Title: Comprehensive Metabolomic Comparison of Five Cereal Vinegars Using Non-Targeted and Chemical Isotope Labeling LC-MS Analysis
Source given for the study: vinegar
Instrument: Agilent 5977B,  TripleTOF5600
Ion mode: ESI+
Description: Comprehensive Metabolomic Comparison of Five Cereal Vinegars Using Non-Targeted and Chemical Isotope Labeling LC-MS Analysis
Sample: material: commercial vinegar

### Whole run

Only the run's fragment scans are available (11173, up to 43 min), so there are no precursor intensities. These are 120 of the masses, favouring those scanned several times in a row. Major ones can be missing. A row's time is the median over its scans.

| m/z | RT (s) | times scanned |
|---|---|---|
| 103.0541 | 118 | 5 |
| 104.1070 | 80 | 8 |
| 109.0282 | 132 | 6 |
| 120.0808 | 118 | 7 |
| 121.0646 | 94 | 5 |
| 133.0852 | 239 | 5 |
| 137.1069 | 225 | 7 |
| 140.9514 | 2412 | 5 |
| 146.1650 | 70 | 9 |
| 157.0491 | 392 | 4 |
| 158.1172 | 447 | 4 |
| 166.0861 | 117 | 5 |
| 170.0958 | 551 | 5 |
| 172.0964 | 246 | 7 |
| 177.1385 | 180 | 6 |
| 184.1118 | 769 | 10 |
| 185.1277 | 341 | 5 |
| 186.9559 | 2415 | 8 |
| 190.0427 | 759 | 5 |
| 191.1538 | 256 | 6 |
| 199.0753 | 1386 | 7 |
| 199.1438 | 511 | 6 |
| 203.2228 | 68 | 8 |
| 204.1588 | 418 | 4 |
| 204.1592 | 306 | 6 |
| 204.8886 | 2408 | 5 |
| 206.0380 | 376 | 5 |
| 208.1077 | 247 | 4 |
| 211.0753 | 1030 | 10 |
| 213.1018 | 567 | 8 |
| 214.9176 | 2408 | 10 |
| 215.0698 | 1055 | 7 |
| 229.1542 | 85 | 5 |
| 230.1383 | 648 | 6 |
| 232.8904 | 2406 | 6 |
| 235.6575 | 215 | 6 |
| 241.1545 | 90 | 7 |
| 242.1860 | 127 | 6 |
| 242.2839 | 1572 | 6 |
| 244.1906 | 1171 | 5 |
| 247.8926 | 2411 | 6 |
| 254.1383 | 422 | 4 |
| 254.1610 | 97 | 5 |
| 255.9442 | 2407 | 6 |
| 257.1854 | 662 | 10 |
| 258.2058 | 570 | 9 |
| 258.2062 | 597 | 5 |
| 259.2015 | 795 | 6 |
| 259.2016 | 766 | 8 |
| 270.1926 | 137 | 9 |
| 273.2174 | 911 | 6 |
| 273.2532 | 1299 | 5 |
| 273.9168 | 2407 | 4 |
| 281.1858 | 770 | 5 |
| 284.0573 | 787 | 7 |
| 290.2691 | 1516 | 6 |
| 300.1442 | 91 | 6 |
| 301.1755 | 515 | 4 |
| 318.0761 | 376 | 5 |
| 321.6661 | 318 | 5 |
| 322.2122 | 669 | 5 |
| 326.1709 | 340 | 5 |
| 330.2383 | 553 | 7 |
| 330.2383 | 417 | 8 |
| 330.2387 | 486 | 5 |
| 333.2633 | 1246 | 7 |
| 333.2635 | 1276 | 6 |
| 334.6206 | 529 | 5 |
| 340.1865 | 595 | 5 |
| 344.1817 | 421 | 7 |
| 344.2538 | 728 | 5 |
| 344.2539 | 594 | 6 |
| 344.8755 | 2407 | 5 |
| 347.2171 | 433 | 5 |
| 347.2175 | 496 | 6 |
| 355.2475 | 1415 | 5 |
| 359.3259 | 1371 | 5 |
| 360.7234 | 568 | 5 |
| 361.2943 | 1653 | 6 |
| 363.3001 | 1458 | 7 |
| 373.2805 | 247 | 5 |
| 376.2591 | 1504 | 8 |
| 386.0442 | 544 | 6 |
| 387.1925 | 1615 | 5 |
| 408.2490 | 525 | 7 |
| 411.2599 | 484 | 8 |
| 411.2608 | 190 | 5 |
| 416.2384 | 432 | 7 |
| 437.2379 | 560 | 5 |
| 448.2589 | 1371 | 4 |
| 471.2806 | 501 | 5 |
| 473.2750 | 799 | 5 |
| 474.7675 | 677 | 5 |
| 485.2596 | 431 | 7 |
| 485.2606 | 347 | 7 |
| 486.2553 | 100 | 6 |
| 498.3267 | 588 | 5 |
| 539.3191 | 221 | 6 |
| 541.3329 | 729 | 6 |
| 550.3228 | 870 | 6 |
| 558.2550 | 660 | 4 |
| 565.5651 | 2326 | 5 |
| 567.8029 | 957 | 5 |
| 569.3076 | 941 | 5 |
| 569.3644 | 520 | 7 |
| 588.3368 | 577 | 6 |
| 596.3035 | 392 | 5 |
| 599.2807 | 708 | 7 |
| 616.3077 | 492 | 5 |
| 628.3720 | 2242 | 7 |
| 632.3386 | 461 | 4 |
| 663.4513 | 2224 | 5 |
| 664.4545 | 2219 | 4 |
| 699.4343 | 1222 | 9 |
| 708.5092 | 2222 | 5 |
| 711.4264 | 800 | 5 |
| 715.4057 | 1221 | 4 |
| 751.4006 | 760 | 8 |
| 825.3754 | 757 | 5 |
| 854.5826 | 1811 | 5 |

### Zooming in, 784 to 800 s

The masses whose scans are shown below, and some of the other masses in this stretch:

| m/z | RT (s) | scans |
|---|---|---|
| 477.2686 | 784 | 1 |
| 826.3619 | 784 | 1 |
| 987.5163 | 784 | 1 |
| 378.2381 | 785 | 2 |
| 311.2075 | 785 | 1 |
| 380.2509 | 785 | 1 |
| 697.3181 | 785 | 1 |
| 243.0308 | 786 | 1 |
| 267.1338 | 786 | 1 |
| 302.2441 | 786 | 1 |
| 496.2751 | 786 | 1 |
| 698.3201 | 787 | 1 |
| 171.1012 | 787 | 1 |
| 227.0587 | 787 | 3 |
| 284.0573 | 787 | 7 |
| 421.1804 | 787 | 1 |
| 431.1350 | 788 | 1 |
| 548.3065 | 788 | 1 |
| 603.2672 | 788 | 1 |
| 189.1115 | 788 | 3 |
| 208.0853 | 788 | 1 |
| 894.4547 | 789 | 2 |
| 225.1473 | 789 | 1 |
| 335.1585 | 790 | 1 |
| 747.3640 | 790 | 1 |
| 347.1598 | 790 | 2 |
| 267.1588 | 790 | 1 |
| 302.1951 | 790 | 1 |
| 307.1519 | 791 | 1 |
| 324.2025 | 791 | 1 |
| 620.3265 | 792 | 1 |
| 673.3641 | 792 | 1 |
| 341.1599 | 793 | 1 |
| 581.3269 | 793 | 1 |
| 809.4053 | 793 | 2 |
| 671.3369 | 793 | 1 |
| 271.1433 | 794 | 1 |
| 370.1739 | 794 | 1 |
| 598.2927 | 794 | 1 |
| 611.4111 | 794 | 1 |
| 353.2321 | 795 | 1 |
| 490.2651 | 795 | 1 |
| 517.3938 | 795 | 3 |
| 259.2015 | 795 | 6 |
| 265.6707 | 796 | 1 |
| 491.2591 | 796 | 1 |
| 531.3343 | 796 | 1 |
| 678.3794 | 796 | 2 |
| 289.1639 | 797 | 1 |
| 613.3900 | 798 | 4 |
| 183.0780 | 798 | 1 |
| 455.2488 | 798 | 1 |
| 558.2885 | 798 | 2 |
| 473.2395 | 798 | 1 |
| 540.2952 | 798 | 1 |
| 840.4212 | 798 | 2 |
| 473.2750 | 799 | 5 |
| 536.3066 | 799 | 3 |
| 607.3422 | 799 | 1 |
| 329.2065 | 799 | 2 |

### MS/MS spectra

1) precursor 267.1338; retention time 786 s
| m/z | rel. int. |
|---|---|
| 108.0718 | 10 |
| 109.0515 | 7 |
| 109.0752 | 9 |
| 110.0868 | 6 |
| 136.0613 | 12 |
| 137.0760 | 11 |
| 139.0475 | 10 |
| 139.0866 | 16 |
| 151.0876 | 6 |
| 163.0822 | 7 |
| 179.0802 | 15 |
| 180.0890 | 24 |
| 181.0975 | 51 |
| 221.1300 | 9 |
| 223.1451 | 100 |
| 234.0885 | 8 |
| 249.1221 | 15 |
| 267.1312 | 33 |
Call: Likely formula C13H18N2O4 ([M+H]+, ion C13H19N2O4+).
Annotated peaks: 267.1312 C13H19N2O4+ (precursor) | 249.1221 C13H17N2O3+ (loss of H2O) | 223.1451 C12H19N2O2+ (loss of CO2) | 221.1300 C12H17N2O2+ (loss of CH2O2) | 181.0975 C9H13N2O2+ (loss of C4H6O2) | 180.0890 C9H12N2O2+• | 151.0876 C8H11N2O+ | 139.0866 C7H11N2O+ | 136.0613 C4H10NO4+ | 109.0752 C6H9N2+

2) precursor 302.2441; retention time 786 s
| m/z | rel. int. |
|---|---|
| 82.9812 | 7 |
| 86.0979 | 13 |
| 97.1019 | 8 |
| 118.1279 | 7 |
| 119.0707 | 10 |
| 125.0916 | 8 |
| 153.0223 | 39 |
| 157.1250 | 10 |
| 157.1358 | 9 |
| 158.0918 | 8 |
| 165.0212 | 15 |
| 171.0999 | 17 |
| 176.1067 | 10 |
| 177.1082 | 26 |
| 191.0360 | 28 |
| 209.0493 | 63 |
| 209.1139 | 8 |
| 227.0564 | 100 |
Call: Fragments with one fitting formula: 119.0707 C5H11O3+, 97.1019 C7H13+.

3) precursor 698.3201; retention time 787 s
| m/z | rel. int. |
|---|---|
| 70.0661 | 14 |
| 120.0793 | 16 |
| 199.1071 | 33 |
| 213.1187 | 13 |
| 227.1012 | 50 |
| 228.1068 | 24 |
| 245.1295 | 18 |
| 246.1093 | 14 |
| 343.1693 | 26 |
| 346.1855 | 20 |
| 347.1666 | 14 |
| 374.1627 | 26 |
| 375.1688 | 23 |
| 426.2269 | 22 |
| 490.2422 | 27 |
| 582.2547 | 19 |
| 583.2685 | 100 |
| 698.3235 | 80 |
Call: Fragments with one fitting formula: 70.0661 C4H8N+.

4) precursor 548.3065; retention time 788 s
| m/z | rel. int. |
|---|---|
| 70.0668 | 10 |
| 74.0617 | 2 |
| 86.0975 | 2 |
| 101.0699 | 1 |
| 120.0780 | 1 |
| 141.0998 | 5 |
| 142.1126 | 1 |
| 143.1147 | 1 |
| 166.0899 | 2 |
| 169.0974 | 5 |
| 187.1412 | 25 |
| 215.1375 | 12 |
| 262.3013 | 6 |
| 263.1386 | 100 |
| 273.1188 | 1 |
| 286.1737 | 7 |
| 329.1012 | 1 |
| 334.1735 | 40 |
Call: Likely formula C27H41N5O7 ([M+H]+, ion C27H42N5O7+). Likely class: Polypeptides.
Annotated peaks: 334.1735 C12H24N5O6+ | 286.1737 C8H24N5O6+ | 263.1386 C14H19N2O3+ | 169.0974 C8H13N2O2+
Chance of each structure for C27H41N5O7 [M+H]+: CCC(C)C(NC(=O)C(N)C(C)O)C(=O)NC(C)C(=O)N1CCCC1C(=O)NC(Cc1ccccc1)C(=O)O (in silico): 5% | CC(C)CC(NC(=O)C(N)C(C)O)C(=O)NC(C)C(=O)N1CCCC1C(=O)NC(Cc1ccccc1)C(=O)O (in silico): 5% | other: 90%

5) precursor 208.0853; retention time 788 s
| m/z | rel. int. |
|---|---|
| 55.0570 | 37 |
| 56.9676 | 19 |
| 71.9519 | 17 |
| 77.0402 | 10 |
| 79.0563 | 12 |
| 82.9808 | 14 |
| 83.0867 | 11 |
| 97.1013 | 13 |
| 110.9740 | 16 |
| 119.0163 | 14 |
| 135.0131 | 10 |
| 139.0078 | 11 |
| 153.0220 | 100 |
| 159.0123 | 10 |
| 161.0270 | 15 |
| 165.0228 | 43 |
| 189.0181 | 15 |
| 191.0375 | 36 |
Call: Unassigned.

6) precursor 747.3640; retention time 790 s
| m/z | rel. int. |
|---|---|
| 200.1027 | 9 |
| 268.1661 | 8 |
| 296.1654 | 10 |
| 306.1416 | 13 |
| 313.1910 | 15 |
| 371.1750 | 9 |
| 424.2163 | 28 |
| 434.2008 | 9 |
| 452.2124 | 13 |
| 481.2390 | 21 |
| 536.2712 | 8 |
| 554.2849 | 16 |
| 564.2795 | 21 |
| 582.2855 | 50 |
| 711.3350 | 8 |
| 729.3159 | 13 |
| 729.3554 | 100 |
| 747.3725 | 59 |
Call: Mass differences fit H2O to 729.3554. Formula candidates: C45H51N2O8+, score 0.52; C36H56N2NaO13+, score 0.18. Top candidate: [M+H]+ of C45H50N2O8. Under C45H51N2O8+: peaks explained: 729.3554 C45H49N2O7+, 582.2855 C36H40NO6+, 554.2849 C42H36N+, 481.2390 C32H33O4+, 371.1750 C24H23N2O2+, 313.1910 C19H25N2O2+, 296.1654 C19H22NO2+.

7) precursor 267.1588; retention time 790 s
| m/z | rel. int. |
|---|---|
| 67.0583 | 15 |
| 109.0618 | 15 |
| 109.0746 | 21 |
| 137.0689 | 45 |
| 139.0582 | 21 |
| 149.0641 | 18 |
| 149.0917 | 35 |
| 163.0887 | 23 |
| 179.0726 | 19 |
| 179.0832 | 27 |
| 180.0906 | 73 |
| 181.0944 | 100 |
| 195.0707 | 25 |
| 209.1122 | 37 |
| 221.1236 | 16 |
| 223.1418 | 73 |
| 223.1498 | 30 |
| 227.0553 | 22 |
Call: Tentative composition C15H23O4+. This spectrum alone may not be enough to confirm it. Much of the strong signal is not assigned to this ion.

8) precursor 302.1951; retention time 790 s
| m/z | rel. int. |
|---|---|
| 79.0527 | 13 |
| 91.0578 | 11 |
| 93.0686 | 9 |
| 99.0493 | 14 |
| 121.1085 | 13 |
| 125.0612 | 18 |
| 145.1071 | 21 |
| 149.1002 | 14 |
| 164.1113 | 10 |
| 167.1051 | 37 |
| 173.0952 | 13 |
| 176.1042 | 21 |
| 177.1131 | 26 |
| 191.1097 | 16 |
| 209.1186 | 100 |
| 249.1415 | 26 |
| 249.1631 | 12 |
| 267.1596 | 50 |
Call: The ion is C15H28NO5+.
Annotated peaks: 267.1596 C15H23O4+ (loss of H2O + NH3) | 209.1186 C12H17O3+ | 177.1131 C8H17O4+ | 173.0952 C12H13O+

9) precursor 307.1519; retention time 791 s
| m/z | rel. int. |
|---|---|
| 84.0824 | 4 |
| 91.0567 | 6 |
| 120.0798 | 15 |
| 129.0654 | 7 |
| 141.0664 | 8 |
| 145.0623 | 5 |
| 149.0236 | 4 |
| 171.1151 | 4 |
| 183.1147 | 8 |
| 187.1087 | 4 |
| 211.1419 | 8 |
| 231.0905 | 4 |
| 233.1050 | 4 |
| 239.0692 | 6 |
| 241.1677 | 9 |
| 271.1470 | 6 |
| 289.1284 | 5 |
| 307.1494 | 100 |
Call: Unassigned.

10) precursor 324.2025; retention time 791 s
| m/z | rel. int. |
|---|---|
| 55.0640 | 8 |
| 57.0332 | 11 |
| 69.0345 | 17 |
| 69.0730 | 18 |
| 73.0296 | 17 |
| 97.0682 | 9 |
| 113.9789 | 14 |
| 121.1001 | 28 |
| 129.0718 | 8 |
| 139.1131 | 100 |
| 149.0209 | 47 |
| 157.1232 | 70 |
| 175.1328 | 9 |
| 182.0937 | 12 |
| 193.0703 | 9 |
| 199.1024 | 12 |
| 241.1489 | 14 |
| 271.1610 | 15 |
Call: Fragments with one fitting formula: 157.1232 C9H17O2+, 139.1131 C9H15O+, 73.0296 C3H5O2+, 69.0345 C4H5O+, 57.0332 C3H5O+.

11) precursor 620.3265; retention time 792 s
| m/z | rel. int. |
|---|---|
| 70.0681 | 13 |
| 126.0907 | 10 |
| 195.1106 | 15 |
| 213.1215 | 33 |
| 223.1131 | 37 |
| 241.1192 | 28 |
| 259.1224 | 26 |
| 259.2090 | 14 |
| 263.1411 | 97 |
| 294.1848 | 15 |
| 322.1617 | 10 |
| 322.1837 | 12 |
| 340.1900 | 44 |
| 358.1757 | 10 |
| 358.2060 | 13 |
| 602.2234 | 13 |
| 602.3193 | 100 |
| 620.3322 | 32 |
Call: The ion is C30H46N5O9+.
Annotated peaks: 620.3322 C30H46N5O9+ (precursor) | 602.3193 C30H44N5O8+ (loss of H2O) | 358.2060 C14H32NO9+ | 358.1757 C19H24N3O4+ | 340.1900 C21H26NO3+ | 294.1848 C20H24NO+ | 263.1411 C14H19N2O3+ | 259.1224 C18H15N2+ | 241.1192 C11H17N2O4+ | 223.1131 C16H15O+ | 213.1215 C8H15N5O2+• | 126.0907 C7H12NO+

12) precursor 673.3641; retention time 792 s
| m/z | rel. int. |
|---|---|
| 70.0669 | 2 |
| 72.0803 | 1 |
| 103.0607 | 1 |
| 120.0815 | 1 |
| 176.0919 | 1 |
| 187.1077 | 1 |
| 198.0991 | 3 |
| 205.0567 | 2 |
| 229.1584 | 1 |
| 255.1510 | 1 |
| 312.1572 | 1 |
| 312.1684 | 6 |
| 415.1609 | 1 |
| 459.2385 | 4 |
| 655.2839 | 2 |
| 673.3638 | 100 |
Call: Fragments with one fitting formula: 120.0815 C8H10N+, 72.0803 C4H10N+.

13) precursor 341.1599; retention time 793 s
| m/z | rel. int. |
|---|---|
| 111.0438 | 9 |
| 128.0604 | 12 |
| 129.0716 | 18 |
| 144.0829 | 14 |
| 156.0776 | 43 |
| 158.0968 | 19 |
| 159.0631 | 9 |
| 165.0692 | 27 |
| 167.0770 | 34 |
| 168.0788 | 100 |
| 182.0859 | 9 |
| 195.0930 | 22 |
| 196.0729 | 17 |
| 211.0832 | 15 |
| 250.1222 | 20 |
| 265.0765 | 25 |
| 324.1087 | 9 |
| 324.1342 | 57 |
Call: Tentative composition C18H21N4O3+.
Annotated peaks: 324.1342 C18H18N3O3+ (loss of NH3) | 250.1222 C17H16NO+ (loss of CH5N3O2) | 211.0832 C8H11N4O3+ | 196.0729 C8H10N3O3+ | 195.0930 C13H11N2+ | 168.0788 C9H12O3+• | 165.0692 C13H9+ | 158.0968 C11H12N+ | 156.0776 C6H10N3O2+ | 111.0438 C6H7O2+

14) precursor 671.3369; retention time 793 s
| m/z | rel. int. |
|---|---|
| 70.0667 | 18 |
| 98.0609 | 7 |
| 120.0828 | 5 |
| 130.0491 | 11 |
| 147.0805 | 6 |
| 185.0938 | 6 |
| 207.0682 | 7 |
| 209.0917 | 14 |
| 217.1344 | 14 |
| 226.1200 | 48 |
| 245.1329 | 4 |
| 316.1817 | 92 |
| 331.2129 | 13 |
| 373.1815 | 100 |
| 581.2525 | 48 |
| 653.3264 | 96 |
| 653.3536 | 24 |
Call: Mass differences fit H2O to 653.3264. Fragments with one fitting formula: 98.0609 C5H8NO+.

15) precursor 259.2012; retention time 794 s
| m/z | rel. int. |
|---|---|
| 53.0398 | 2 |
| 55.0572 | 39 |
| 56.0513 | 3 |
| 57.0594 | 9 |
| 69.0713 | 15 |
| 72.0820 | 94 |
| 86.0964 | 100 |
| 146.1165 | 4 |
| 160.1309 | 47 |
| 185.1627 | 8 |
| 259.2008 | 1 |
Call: Likely formula C13H26N2O3 ([M+H]+, ion C13H27N2O3+). Likely class: Carboxylic acids and derivatives.
Annotated peaks: 259.2008 C13H27N2O3+ (precursor) | 86.0964 C5H12N+ | 72.0820 C4H10N+
Chance of each structure for C13H26N2O3 [M+H]+: CCOC(=O)C(NC(=O)C(N)C(C)CC)C(C)C (in silico): 17% | other: 83%

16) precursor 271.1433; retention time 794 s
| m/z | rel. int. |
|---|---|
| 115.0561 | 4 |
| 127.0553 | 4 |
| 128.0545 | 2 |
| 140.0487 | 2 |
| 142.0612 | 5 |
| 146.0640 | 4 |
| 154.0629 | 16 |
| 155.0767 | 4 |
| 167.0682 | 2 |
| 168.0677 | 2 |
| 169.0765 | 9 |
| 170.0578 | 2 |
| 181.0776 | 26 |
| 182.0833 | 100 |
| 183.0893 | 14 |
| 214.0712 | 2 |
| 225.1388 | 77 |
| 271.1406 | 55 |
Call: Mass differences fit CH2O2 to 225.1388. Formula candidates: C16H19N2O2+, score 0.96. Top candidate: [M+H]+ of C16H18N2O2. Under C16H19N2O2+: assigned product ions: 225.1388 C15H17N2+, 181.0776 C12H9N2+, 169.0765 C11H9N2+, 127.0553 C10H7+.

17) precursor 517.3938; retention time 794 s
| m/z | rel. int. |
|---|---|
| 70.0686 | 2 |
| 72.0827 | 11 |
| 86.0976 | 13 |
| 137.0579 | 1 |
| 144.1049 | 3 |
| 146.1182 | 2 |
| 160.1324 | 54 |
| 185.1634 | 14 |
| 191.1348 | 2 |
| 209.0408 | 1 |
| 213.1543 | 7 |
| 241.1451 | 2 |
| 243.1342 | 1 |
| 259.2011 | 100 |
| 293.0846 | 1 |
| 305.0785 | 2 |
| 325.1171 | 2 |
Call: Elutes with scan 15, and together they fit one molecule, C13H26N2O3, as [M+H]+ there and [2M+H]+ here. So this ion is probably C26H53N4O6+.
Annotated peaks: 259.2011 C13H27N2O3+ | 86.0976 C5H12N+

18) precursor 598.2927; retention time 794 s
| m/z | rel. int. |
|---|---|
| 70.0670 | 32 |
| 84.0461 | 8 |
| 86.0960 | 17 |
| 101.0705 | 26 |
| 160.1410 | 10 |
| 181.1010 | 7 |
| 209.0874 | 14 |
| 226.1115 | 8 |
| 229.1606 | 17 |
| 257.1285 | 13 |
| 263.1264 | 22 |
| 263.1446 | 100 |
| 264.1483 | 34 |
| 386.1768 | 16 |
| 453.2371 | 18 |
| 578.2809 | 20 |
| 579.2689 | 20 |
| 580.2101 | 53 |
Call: Fragments with one fitting formula: 101.0705 C4H9N2O+, 86.0960 C5H12N+.

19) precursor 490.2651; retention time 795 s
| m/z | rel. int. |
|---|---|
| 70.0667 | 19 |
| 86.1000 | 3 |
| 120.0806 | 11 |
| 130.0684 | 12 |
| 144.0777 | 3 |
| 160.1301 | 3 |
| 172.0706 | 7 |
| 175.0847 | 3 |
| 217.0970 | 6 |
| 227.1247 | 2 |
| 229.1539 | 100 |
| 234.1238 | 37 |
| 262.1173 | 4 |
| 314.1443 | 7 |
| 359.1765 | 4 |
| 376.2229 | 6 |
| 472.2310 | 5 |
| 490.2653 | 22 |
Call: Likely formula C24H35N5O6 ([M+H]+, ion C24H36N5O6+).
Annotated peaks: 490.2653 C24H36N5O6+ (precursor) | 376.2229 C20H30N3O4+ | 359.1765 C23H23N2O2+ | 314.1443 C12H20N5O5+ | 234.1238 C12H16N3O2+ | 229.1539 C11H21N2O3+ | 217.0970 C12H13N2O2+ | 120.0806 C8H10N+
Chance of each structure for C24H35N5O6 [M+H]+: CCC(C)C(NC(=O)C1CCCN1C(=O)C(Cc1ccccc1)NC(=O)C(N)CC(N)=O)C(=O)O (in silico): 6% | CC(C)CC(NC(=O)C1CCCN1C(=O)C(Cc1ccccc1)NC(=O)C(N)CC(N)=O)C(=O)O (in silico): 4% | other: 90%

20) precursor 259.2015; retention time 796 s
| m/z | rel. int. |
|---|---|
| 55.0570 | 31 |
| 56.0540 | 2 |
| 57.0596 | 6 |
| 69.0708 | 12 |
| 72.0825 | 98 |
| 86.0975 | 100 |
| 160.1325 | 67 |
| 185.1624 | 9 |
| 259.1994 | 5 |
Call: The ion is C13H27N2O3+. Possibly formed in the source.
Annotated peaks: 259.1994 C13H27N2O3+ (precursor) | 160.1325 C8H18NO2+ (loss of C5H9NO) | 86.0975 C5H12N+ | 69.0708 C5H9+

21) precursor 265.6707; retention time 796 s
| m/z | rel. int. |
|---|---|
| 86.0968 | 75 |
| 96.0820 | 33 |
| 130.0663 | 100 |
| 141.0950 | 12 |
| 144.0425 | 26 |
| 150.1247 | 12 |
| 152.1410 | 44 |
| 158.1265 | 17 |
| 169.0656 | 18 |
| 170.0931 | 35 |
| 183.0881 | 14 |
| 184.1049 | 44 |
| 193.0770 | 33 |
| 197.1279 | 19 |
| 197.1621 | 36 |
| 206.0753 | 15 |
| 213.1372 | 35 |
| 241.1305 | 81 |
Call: No confident match or formula.

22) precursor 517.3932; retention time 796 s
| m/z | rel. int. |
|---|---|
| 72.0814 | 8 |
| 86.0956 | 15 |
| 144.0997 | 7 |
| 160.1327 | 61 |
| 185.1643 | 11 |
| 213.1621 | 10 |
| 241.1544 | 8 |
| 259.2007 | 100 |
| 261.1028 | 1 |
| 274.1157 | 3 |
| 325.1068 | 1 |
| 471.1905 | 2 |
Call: Appears at about the same time as scan 15, and the two masses fit one molecule, C13H26N2O3, as [M+H]+ there and [2M+H]+ here. That would make the ion C26H53N4O6+.
Annotated peaks: 259.2007 C13H27N2O3+ | 241.1544 C12H21N2O3+ | 185.1643 C10H21N2O+ | 160.1327 C8H18NO2+ | 86.0956 C5H12N+ | 72.0814 C4H10N+

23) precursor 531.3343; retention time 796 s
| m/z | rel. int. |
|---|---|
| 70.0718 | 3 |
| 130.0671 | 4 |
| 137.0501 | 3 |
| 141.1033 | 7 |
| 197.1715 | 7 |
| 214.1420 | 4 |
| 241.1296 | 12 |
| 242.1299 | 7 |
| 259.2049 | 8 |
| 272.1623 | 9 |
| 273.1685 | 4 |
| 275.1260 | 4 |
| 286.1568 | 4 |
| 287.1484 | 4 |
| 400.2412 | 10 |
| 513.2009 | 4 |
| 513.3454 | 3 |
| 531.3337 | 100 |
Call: Fragments with one fitting formula: 141.1033 C7H13N2O+.

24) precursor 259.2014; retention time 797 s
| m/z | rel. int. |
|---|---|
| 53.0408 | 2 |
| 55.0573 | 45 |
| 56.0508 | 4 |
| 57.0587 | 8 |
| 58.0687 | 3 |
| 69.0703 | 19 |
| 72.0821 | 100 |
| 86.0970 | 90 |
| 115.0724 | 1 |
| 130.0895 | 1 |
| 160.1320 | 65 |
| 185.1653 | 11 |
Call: Likely formula C13H26N2O3 ([M+H]+, ion C13H27N2O3+).
Annotated peaks: 185.1653 C10H21N2O+ (loss of C3H6O2) | 86.0970 C5H12N+ | 72.0821 C4H10N+ | 69.0703 C5H9+
Chance of each structure for C13H26N2O3 [M+H]+: CCOC(=O)C(NC(=O)C(N)C(C)C)C(C)CC (in silico): 13% | other: 87%

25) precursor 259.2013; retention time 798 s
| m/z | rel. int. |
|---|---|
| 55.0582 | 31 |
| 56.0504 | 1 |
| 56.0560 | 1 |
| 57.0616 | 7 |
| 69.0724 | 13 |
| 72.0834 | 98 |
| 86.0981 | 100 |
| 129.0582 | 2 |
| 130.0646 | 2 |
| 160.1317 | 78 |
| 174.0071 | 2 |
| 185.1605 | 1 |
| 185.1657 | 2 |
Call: The ion is C13H27N2O3+. Possibly formed in the source. Much of the strong signal is not assigned to this ion.

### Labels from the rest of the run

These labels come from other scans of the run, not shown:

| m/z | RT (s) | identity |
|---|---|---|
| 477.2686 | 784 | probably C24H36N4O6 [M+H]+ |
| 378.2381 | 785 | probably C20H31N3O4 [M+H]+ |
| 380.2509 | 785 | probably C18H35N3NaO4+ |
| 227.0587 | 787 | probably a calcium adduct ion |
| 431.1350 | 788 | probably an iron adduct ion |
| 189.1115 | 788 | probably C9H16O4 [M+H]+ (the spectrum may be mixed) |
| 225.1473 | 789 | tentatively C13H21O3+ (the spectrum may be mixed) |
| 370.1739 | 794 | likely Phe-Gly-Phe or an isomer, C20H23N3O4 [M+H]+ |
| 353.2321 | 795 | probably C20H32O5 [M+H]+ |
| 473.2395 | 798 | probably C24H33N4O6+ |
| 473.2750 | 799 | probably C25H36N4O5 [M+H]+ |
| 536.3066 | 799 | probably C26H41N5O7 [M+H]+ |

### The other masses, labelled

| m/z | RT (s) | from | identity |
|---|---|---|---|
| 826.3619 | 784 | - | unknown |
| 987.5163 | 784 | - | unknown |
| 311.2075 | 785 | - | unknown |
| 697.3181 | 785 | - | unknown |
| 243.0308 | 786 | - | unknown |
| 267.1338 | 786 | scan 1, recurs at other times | probably C13H18N2O4 [M+H]+ (perhaps background, or a peak's tail) |
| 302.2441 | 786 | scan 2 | unknown |
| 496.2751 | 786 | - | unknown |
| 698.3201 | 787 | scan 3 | unknown |
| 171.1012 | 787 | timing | probably [M+H-H2O]+ of the molecule that gives 189.1115 (C9H16O4) |
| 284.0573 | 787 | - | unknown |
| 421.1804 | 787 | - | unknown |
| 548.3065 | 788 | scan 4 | probably C27H41N5O7 [M+H]+ |
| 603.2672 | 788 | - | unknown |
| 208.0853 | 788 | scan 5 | unknown |
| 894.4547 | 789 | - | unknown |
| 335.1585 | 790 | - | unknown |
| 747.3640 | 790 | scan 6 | unknown |
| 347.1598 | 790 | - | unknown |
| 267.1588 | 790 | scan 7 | tentatively C15H23O4+ (the spectrum may be mixed) |
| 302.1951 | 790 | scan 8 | C15H28NO5+ |
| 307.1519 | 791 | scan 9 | unknown |
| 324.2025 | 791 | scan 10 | unknown |
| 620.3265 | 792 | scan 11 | C30H46N5O9+ |
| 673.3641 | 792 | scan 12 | unknown |
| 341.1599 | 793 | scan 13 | tentatively C18H21N4O3+ |
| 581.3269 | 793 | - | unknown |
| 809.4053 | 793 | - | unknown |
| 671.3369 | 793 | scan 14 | unknown |
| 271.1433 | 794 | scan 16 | unknown |
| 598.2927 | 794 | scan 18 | unknown |
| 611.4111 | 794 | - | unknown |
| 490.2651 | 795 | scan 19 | probably C24H35N5O6 [M+H]+ |
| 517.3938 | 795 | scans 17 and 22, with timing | probably [2M+H]+ of the molecule that gives 259.2015 (C13H26N2O3) |
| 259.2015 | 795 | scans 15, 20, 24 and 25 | probably C13H26N2O3 [M+H]+ |
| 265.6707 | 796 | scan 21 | unknown |
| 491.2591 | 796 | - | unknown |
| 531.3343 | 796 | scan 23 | unknown |
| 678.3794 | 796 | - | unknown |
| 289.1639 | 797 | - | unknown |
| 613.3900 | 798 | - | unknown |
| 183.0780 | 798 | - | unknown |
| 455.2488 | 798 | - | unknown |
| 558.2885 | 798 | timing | probably [M+Na]+ of the molecule that gives 536.3066 (C26H41N5O7) |
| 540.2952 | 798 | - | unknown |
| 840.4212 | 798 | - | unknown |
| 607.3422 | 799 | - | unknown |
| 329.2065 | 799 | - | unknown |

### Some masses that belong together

- At 788 s, 2 masses probably come from one molecule, C9H16O4: 189.1115 [M+H]+ and 171.1012 [M+H-H2O]+.
- At 795 s, 2 masses probably come from one molecule, C13H26N2O3: 259.2015 [M+H]+ and 517.3938 [2M+H]+.
- At 799 s, 2 masses probably come from one molecule, C26H41N5O7: 536.3066 [M+H]+ and 558.2885 [M+Na]+.